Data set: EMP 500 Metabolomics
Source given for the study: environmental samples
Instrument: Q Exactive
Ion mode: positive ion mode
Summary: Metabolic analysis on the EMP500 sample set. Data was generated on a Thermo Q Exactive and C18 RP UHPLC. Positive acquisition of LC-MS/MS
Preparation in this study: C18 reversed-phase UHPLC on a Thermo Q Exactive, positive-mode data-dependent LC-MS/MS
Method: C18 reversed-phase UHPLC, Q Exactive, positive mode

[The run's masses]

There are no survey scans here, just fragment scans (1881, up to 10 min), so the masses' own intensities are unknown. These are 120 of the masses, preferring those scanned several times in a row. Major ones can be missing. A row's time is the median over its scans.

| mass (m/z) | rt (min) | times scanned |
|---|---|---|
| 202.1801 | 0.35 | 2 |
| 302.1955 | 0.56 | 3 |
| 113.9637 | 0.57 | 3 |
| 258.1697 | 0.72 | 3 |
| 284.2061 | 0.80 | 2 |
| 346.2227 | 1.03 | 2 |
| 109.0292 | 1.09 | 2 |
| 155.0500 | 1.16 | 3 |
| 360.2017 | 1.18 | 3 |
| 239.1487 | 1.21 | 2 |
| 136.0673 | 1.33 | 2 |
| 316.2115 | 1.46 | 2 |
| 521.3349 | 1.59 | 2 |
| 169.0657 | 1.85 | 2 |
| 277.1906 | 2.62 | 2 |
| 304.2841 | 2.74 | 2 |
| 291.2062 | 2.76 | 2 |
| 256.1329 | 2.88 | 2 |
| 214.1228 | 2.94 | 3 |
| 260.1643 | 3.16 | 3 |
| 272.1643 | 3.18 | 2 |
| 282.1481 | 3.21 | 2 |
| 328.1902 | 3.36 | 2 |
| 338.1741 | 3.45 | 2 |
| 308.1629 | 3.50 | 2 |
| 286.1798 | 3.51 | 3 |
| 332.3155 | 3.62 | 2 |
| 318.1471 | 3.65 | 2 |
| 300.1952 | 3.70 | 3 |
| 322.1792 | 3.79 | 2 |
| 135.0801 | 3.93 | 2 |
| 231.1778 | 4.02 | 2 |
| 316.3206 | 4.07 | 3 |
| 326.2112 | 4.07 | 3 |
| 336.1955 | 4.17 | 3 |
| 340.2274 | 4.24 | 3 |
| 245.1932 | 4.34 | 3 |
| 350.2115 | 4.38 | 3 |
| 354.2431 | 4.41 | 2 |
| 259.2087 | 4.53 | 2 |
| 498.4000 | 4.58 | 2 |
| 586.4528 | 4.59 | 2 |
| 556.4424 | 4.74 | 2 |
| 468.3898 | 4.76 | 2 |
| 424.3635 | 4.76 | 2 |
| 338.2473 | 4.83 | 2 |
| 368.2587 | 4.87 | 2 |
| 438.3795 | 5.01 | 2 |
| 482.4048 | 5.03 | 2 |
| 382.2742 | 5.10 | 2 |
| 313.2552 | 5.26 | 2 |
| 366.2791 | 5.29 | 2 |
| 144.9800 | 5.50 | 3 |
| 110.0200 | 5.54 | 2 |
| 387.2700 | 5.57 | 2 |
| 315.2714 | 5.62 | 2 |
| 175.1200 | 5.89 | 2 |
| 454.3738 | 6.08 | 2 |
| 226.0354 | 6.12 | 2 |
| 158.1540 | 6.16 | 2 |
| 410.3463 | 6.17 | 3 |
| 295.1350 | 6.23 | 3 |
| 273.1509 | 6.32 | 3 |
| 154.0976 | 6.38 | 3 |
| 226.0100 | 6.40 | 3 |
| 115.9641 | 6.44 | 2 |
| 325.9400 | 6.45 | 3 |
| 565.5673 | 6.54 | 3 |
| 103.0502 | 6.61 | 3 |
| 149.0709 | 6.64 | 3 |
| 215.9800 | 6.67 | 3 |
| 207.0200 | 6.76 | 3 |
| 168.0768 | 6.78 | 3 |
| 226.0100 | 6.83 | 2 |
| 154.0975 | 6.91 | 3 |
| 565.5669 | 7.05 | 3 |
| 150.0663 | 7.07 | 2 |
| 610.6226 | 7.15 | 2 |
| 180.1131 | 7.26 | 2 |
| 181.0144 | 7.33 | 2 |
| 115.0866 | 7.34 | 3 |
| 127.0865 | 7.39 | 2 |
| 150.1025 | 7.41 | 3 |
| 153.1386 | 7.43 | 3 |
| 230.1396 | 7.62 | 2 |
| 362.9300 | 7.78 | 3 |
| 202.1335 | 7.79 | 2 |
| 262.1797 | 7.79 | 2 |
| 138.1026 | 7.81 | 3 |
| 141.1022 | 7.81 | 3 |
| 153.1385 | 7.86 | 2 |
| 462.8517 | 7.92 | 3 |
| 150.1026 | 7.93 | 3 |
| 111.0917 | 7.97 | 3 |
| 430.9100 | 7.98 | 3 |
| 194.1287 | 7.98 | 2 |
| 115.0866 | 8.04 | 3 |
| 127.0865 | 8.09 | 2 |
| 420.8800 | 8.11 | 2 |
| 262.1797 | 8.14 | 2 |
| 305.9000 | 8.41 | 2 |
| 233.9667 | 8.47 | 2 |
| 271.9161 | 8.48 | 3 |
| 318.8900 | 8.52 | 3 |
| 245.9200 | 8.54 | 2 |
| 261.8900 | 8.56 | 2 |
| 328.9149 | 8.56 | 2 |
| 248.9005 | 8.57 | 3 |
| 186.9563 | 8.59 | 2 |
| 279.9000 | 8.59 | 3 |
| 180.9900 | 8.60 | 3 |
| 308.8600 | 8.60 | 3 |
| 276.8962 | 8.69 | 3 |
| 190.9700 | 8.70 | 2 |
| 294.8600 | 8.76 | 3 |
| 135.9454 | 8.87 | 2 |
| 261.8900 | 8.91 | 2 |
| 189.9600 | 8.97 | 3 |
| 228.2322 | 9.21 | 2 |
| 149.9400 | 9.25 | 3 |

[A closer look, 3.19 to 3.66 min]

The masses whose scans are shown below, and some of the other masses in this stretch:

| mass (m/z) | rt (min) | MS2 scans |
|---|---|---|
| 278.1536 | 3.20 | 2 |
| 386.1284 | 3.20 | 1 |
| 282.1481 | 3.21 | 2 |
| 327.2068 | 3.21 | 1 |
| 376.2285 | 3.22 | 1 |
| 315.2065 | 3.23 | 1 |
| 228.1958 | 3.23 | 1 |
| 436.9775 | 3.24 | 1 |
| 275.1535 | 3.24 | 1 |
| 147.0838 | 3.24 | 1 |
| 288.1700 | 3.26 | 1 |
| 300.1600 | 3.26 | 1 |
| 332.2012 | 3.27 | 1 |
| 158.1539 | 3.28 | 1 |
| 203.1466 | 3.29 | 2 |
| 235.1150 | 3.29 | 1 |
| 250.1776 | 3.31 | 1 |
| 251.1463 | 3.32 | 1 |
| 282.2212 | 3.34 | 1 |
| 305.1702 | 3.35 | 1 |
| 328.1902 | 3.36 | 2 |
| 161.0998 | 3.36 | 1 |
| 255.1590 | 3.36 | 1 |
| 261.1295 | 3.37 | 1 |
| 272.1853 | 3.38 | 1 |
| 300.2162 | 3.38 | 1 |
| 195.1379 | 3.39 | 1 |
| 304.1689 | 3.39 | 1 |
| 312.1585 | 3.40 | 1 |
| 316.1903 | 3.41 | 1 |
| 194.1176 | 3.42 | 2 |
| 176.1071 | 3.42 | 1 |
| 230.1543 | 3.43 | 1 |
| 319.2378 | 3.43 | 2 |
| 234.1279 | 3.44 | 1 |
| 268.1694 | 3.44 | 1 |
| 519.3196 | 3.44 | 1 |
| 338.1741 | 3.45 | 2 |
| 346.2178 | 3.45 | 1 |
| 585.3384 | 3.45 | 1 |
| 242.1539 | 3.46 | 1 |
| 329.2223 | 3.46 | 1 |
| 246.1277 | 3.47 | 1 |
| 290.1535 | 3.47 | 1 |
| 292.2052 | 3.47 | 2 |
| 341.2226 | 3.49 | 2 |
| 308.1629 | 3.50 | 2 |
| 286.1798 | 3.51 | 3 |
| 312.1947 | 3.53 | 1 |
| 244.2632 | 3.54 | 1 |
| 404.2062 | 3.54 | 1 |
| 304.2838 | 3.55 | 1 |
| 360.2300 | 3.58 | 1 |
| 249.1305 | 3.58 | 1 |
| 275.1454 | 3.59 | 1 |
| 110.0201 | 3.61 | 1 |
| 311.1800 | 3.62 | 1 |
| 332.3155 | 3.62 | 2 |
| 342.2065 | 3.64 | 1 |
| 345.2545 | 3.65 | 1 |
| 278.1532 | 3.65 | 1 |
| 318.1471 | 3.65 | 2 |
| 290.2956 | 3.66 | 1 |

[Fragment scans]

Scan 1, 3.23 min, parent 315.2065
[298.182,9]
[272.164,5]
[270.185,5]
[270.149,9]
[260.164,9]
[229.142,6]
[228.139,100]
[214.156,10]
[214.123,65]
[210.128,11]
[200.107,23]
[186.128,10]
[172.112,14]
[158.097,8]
The ion is C19H27N2O2+. Estimated probability 0.96.
Fragment ions:
298.182 = C19H24NO2+ (NH3 lost)
272.164 = C17H22NO2+ (C2H5N lost)
270.185 = C18H24NO+ (CH3NO lost)
270.149 = C17H20NO2+ (C2H7N lost)
260.164 = C16H22NO2+ (C3H5N lost)
228.139 = C15H18NO+ (C4H9NO lost)
214.123 = C14H16NO+
210.128 = C15H16N+
200.107 = C13H14NO+
186.128 = C13H16N+
172.112 = C12H14N+
158.097 = C11H12N+

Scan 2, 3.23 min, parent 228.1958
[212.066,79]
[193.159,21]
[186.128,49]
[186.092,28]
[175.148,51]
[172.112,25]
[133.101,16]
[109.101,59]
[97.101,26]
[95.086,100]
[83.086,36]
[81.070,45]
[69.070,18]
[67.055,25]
The ion is C13H26NO2+. Estimated probability 1.00.
Fragment ions:
193.159 = C13H21O+ (H2O + NH3 lost)
175.148 = C13H19+ (2 H2O + NH3 lost)
133.101 = C10H13+
109.101 = C8H13+
97.101 = C7H13+
95.086 = C7H11+
83.086 = C6H11+
81.070 = C6H9+
69.070 = C5H9+
67.055 = C5H7+

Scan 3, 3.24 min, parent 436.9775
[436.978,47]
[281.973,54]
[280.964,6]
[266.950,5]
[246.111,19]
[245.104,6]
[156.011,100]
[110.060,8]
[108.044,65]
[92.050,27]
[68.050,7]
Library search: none. No formula scored well. By mass alone: 92.050 C6H6N+, 68.050 C4H6N+.

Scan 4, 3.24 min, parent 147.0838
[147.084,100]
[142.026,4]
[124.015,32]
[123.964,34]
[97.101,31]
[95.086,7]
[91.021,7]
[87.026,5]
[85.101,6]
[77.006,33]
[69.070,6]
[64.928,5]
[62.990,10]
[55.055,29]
Ion C7H15OS+, likely [M+H]+ of C7H14OS; structure open. Estimated probability 0.81.
Fragment ions:
147.084 = C7H15OS+ (precursor)
97.101 = C7H13+ (H2OS lost)
95.086 = C7H11+
91.021 = C3H7OS+ (C4H8 lost)
87.026 = C4H7S+ (C3H8O lost)
85.101 = C6H13+ (CH2OS lost)
77.006 = C2H5OS+ (C5H10 lost)
69.070 = C5H9+ (C2H6OS lost)
62.990 = CH3OS+ (C6H12 lost)
55.055 = C4H7+ (C3H8OS lost)

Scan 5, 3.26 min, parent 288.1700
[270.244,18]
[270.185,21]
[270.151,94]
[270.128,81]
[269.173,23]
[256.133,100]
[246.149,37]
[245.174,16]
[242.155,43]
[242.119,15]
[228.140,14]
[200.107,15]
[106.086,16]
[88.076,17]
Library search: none. No formula scored well. By mass alone: 106.086 C4H12NO2+, 88.076 C4H10NO+.

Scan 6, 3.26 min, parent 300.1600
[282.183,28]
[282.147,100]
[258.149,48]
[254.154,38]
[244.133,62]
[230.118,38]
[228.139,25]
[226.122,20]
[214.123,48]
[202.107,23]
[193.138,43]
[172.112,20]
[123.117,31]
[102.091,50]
Tentative composition C18H22NO3+. Estimated probability 0.81.
Fragment ions:
282.147 = C18H20NO2+ (H2O lost)
258.149 = C16H20NO2+ (C2H2O lost)
254.154 = C17H20NO+ (CH2O2 lost)
244.133 = C15H18NO2+ (C3H4O lost)
230.118 = C14H16NO2+ (C4H6O lost)
228.139 = C15H18NO+ (C3H4O2 lost)
226.122 = C15H16NO+ (C3H6O2 lost)
214.123 = C14H16NO+ (C4H6O2 lost)
172.112 = C12H14N+
123.117 = C9H15+
102.091 = C5H12NO+

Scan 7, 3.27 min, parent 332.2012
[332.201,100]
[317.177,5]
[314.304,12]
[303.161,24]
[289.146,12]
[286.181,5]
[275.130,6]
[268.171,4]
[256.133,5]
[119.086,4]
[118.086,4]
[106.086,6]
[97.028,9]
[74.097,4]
Ion C23H26NO+, likely [M+H]+ of C23H25NO; structure open. This scan alone may not settle the call. Estimated probability 0.71.
Fragment ions:
332.201 = C23H26NO+ (precursor)
317.177 = C22H23NO+•
303.161 = C21H21NO+•
289.146 = C20H19NO+•
275.130 = C19H17NO+•
268.171 = C18H22NO+ (C5H4 lost)
119.086 = C9H11+
74.097 = C4H12N+

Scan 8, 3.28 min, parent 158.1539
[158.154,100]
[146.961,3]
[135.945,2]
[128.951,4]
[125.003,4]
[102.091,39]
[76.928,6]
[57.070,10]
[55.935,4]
The ion is C9H20NO+. Estimated probability 1.00.
Fragment ions:
158.154 = C9H20NO+ (precursor)
102.091 = C5H12NO+ (C4H8 lost)
57.070 = C4H9+

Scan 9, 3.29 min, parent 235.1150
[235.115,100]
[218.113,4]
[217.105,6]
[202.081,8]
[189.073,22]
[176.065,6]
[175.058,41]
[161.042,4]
The ion is C14H19OS+. Estimated probability 0.99.
Fragment ions:
235.115 = C14H19OS+ (precursor)
217.105 = C14H17S+ (H2O lost)
202.081 = C13H14S+•
189.073 = C12H13S+ (C2H6O lost)
176.065 = C11H12S+•
175.058 = C11H11S+ (C3H8O lost)
161.042 = C10H9S+ (C4H10O lost)

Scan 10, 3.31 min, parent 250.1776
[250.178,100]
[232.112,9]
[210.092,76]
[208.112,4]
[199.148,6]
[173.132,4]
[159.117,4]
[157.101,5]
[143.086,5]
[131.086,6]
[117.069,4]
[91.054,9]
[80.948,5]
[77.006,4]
The ion is C13H25NNaO2+. Another ion of the same compound would help confirm this.

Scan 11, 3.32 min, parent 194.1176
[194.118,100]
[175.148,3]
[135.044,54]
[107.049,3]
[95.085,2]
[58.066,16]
The ion is C11H16NO2+. Estimated probability 1.00.
Fragment ions:
194.118 = C11H16NO2+ (precursor)
135.044 = C8H7O2+ (C3H9N lost)
107.049 = C7H7O+ (C4H9NO lost)
95.085 = C7H11+ (C4H5NO2 lost)
58.066 = C3H8N+

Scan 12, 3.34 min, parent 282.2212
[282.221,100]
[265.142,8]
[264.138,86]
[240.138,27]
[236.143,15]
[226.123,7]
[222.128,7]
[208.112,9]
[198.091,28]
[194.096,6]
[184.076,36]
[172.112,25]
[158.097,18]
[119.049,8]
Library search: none. No formula scored well. By mass alone: 172.112 C12H14N+, 158.097 C11H12N+.

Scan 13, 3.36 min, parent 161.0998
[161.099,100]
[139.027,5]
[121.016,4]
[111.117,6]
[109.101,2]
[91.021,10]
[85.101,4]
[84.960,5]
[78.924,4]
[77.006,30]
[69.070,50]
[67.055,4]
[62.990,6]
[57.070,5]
Ion C8H17OS+, likely [M+H]+ of C8H16OS; structure open. Estimated probability 0.84.
Fragment ions:
161.099 = C8H17OS+ (precursor)
111.117 = C8H15+ (H2OS lost)
109.101 = C8H13+
91.021 = C3H7OS+ (C5H10 lost)
85.101 = C6H13+ (C2H4OS lost)
77.006 = C2H5OS+ (C6H12 lost)
69.070 = C5H9+ (C3H8OS lost)
67.055 = C5H7+
62.990 = CH3OS+ (C7H14 lost)
57.070 = C4H9+
Possible structures for C8H16OS [M+H]+ (probability):
0.22 1-sulfinyloctane, CCCCCCCC=S=O
0.04 3-butyl-1-oxido-2,3,4,5-tetrahydrothiophen-1-ium, CCCCC1CC[S+]([O-])C1
0.04 2,4,6-trimethylthiane 1-oxide, CC1CC(C)S(=O)C(C)C1
0.70 not listed

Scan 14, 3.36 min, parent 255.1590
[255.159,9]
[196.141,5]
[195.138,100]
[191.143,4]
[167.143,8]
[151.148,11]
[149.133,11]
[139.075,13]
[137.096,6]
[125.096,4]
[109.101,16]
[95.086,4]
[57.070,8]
The ion is C14H23O4+. Estimated probability 0.99.
Fragment ions:
255.159 = C14H23O4+ (precursor)
195.138 = C12H19O2+ (C2H4O2 lost)
191.143 = C13H19O+ (CH2O2 + H2O lost)
167.143 = C11H19O+ (C3H4O3 lost)
151.148 = C11H19+
149.133 = C11H17+
139.075 = C8H11O2+
137.096 = C9H13O+
125.096 = C8H13O+
109.101 = C8H13+
95.086 = C7H11+
57.070 = C4H9+

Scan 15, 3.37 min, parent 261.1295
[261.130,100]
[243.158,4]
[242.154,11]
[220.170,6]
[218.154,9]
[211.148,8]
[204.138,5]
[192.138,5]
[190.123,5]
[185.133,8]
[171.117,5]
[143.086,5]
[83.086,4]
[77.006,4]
Tentative composition C10H22NaO6+. Another ion of the same compound would help confirm this.

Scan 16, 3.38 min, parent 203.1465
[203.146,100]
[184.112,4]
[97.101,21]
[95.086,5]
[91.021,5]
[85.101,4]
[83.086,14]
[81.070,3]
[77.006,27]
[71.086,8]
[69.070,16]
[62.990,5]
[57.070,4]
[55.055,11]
Ion C11H23OS+, likely [M+H]+ of C11H22OS; structure open. Estimated probability 0.76.
Fragment ions:
203.146 = C11H23OS+ (precursor)
97.101 = C7H13+
95.086 = C7H11+
91.021 = C3H7OS+
85.101 = C6H13+
83.086 = C6H11+
81.070 = C6H9+
77.006 = C2H5OS+
71.086 = C5H11+
69.070 = C5H9+
62.990 = CH3OS+
57.070 = C4H9+
55.055 = C4H7+

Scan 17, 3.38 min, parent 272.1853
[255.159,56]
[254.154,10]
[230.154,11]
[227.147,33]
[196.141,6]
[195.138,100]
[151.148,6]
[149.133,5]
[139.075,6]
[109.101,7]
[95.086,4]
Ion C14H26NO4+, likely [M+NH4]+ of C14H22O4; structure open. Estimated probability 0.96.
Fragment ions:
255.159 = C14H23O4+ (NH3 lost)
195.138 = C12H19O2+ (C2H7NO2 lost)
151.148 = C11H19+
149.133 = C11H17+
139.075 = C8H11O2+
109.101 = C8H13+
95.086 = C7H11+
Possible structures for C14H22O4 [M+NH4]+ (probability):
0.16 CCC1(C(C)C)OC(=O)C(=C(C)OC(C)=O)C1C
0.06 CC(C)(C)CC(C)(C)C1=CC(=O)OC1CC(=O)O
0.05 CCC1(CC)OC(=O)C(=C(C)OC(C)=O)C1(C)C
0.73 not listed

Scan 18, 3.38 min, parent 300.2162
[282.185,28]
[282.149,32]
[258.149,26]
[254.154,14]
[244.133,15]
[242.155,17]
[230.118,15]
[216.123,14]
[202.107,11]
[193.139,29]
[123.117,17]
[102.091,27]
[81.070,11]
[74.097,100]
The ion is C16H30NO4+. This scan alone may not settle the call. Estimated probability 0.96.
Fragment ions:
216.123 = C10H18NO4+ (C6H12 lost)
202.107 = C9H16NO4+ (C7H14 lost)
123.117 = C9H15+
81.070 = C6H9+

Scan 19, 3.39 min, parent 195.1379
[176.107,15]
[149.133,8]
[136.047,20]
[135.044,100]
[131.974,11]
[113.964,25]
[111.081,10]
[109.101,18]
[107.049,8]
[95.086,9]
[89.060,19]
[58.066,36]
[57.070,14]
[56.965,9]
The ion is C12H19O2+. This scan alone may not settle the call.

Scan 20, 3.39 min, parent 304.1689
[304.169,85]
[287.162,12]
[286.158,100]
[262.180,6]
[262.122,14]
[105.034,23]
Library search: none. Tentative formulas, best first: C21H22NO+ 0.87; C13H26N3O3S+ 0.10. Top candidate: [M+H]+ of C21H21NO. If C21H22NO+: fragments: 286.158 C21H20N+, 262.122 C18H16NO+, 105.034 C7H5O+. Precursor loses H2O to 286.158, C3H6 to 262.122.

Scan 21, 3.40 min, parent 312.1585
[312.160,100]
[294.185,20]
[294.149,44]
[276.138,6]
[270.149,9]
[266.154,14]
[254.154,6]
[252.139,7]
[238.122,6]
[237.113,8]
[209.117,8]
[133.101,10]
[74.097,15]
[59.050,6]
Tentative composition C19H22NO3+. Estimated probability 0.85.
Fragment ions:
312.160 = C19H22NO3+ (precursor)
294.149 = C19H20NO2+ (H2O lost)
276.138 = C19H18NO+ (2 H2O lost)
270.149 = C17H20NO2+ (C2H2O lost)
266.154 = C18H20NO+ (CH2O2 lost)
254.154 = C17H20NO+ (C2H2O2 lost)
252.139 = C17H18NO+ (C2H4O2 lost)
238.122 = C16H16NO+ (C3H6O2 lost)
209.117 = C12H17O3+
133.101 = C10H13+
74.097 = C4H12N+
59.050 = C3H7O+

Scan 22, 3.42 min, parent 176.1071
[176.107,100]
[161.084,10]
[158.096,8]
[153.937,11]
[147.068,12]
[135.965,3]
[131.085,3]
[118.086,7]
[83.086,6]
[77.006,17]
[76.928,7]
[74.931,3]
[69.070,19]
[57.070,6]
Ion C11H14NO+, likely [M+H]+ of C11H13NO; structure open. Estimated probability 0.84.
Fragment ions:
176.107 = C11H14NO+ (precursor)
161.084 = C10H11NO+•
158.096 = C11H12N+ (H2O lost)
147.068 = C9H9NO+•
131.085 = C10H11+ (CH3NO lost)
83.086 = C6H11+ (C5H3NO lost)
69.070 = C5H9+
57.070 = C4H9+

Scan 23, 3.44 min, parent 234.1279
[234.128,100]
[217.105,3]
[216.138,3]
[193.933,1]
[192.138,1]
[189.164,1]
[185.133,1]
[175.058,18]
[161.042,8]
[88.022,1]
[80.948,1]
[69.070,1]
Tentative composition C17H16N+. Another ion of the same compound would help confirm this.

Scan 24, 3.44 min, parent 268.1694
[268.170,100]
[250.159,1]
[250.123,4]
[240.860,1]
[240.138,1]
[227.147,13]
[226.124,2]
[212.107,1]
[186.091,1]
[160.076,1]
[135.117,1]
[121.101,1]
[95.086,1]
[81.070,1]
The ion is C18H22NO+.

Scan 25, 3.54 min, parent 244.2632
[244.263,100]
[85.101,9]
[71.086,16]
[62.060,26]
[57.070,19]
The ion is C15H34NO+. Estimated probability 1.00.
Fragment ions:
244.263 = C15H34NO+ (precursor)
85.101 = C6H13+
71.086 = C5H11+
62.060 = C2H8NO+
57.070 = C4H9+

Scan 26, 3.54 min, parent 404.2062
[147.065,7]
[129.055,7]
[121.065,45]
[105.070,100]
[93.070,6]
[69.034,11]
Ion C22H30NO6+, likely [M+NH4]+ of C22H26O6; structure open. Estimated probability 0.98.
Fragment ions:
147.065 = C6H11O4+
129.055 = C6H9O3+
121.065 = C8H9O+
105.070 = C8H9+
93.070 = C7H9+
69.034 = C4H5O+
Possible structures for C22H26O6 [M+NH4]+ (probability):
0.47 Cc1ccc(C2OC3COC(c4ccc(C)cc4)OC3C(C(O)CO)O2)cc1
0.09 Cc1ccc(C2OCC(C(O)C(O)C3COC(c4ccc(C)cc4)O3)O2)cc1
0.04 Cc1ccccc1C1OC2COC(c3ccccc3C)OC2C(C(O)CO)O1
0.03 Cc1ccc(C2OCC(C3OC(c4ccc(C)cc4)OC3C(O)CO)O2)cc1
0.37 not listed

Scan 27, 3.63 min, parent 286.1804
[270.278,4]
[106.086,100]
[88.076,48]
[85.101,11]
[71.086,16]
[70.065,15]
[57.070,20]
Tentative composition C18H24NO2+. Estimated probability 0.81.
Fragment ions:
106.086 = C4H12NO2+
88.076 = C4H10NO+
85.101 = C6H13+
71.086 = C5H11+
70.065 = C4H8N+
57.070 = C4H9+

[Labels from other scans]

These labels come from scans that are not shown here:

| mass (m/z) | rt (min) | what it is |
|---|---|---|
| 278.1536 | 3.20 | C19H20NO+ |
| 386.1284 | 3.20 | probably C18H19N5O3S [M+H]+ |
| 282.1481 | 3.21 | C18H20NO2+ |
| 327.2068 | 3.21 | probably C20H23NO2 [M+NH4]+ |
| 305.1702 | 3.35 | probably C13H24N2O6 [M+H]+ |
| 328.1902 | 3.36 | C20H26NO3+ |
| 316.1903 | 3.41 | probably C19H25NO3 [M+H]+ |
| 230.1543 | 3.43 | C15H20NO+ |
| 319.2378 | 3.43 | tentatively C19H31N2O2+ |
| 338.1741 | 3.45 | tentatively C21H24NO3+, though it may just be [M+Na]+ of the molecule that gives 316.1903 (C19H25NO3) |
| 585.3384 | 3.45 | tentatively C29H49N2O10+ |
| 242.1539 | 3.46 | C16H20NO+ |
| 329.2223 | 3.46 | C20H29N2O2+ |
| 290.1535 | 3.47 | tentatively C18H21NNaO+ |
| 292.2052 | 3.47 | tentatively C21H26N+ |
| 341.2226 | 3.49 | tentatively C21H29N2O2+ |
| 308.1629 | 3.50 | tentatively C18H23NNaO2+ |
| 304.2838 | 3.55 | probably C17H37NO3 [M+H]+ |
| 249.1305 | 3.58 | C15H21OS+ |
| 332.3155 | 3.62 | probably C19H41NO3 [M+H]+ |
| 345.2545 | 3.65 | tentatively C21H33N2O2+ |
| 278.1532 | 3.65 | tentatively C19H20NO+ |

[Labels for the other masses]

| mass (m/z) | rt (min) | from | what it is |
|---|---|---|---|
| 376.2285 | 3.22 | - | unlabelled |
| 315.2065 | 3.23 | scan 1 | C19H27N2O2+ |
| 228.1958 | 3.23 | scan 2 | C13H26NO2+ |
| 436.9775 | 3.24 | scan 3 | unlabelled |
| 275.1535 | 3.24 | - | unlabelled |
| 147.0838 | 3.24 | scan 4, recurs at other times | probably C7H14OS [M+H]+ (perhaps background, or a peak's tail) |
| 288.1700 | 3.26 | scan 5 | unlabelled |
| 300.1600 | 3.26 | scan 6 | tentatively C18H22NO3+ |
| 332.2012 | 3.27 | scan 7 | probably C23H25NO [M+H]+ |
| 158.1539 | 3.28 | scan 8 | C9H20NO+ |
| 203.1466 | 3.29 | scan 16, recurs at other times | probably C11H22OS [M+H]+ (perhaps background, or a peak's tail) |
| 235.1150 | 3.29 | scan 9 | C14H19OS+ |
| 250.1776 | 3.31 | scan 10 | probably C13H25NNaO2+ |
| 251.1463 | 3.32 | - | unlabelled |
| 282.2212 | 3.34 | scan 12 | unlabelled |
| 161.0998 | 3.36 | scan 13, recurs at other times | probably C8H16OS [M+H]+ (perhaps background, or a peak's tail) |
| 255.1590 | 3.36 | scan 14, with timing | probably [M+H]+ of the molecule that gives 272.1853 (C14H22O4) |
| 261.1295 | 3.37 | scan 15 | tentatively C10H22NaO6+ |
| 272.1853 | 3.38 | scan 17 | probably C14H22O4 [M+NH4]+ |
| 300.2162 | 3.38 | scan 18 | probably C16H30NO4+ |
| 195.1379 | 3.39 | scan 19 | probably C12H19O2+ |
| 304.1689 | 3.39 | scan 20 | unlabelled |
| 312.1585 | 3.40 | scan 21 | tentatively C19H22NO3+ |
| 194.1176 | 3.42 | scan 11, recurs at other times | C11H16NO2+ (perhaps background, or a peak's tail) |
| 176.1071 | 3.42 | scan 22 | probably C11H13NO [M+H]+ |
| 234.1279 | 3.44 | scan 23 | tentatively C17H16N+ |
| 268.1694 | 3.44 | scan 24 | probably C18H22NO+ |
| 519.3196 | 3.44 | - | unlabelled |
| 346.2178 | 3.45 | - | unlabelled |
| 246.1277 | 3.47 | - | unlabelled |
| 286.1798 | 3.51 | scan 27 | tentatively C18H24NO2+ |
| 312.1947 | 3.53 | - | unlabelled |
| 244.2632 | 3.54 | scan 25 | C15H34NO+ |
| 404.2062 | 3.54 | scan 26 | probably C22H26O6 [M+NH4]+ |
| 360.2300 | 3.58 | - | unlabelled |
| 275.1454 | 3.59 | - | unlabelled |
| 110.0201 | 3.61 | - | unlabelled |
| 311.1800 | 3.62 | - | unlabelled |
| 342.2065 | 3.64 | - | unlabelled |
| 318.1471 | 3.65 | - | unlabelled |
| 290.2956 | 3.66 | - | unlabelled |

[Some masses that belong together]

- At 3.38 min, 2 masses probably come from one molecule, C14H22O4: 272.1853 [M+NH4]+ and 255.1590 [M+H]+.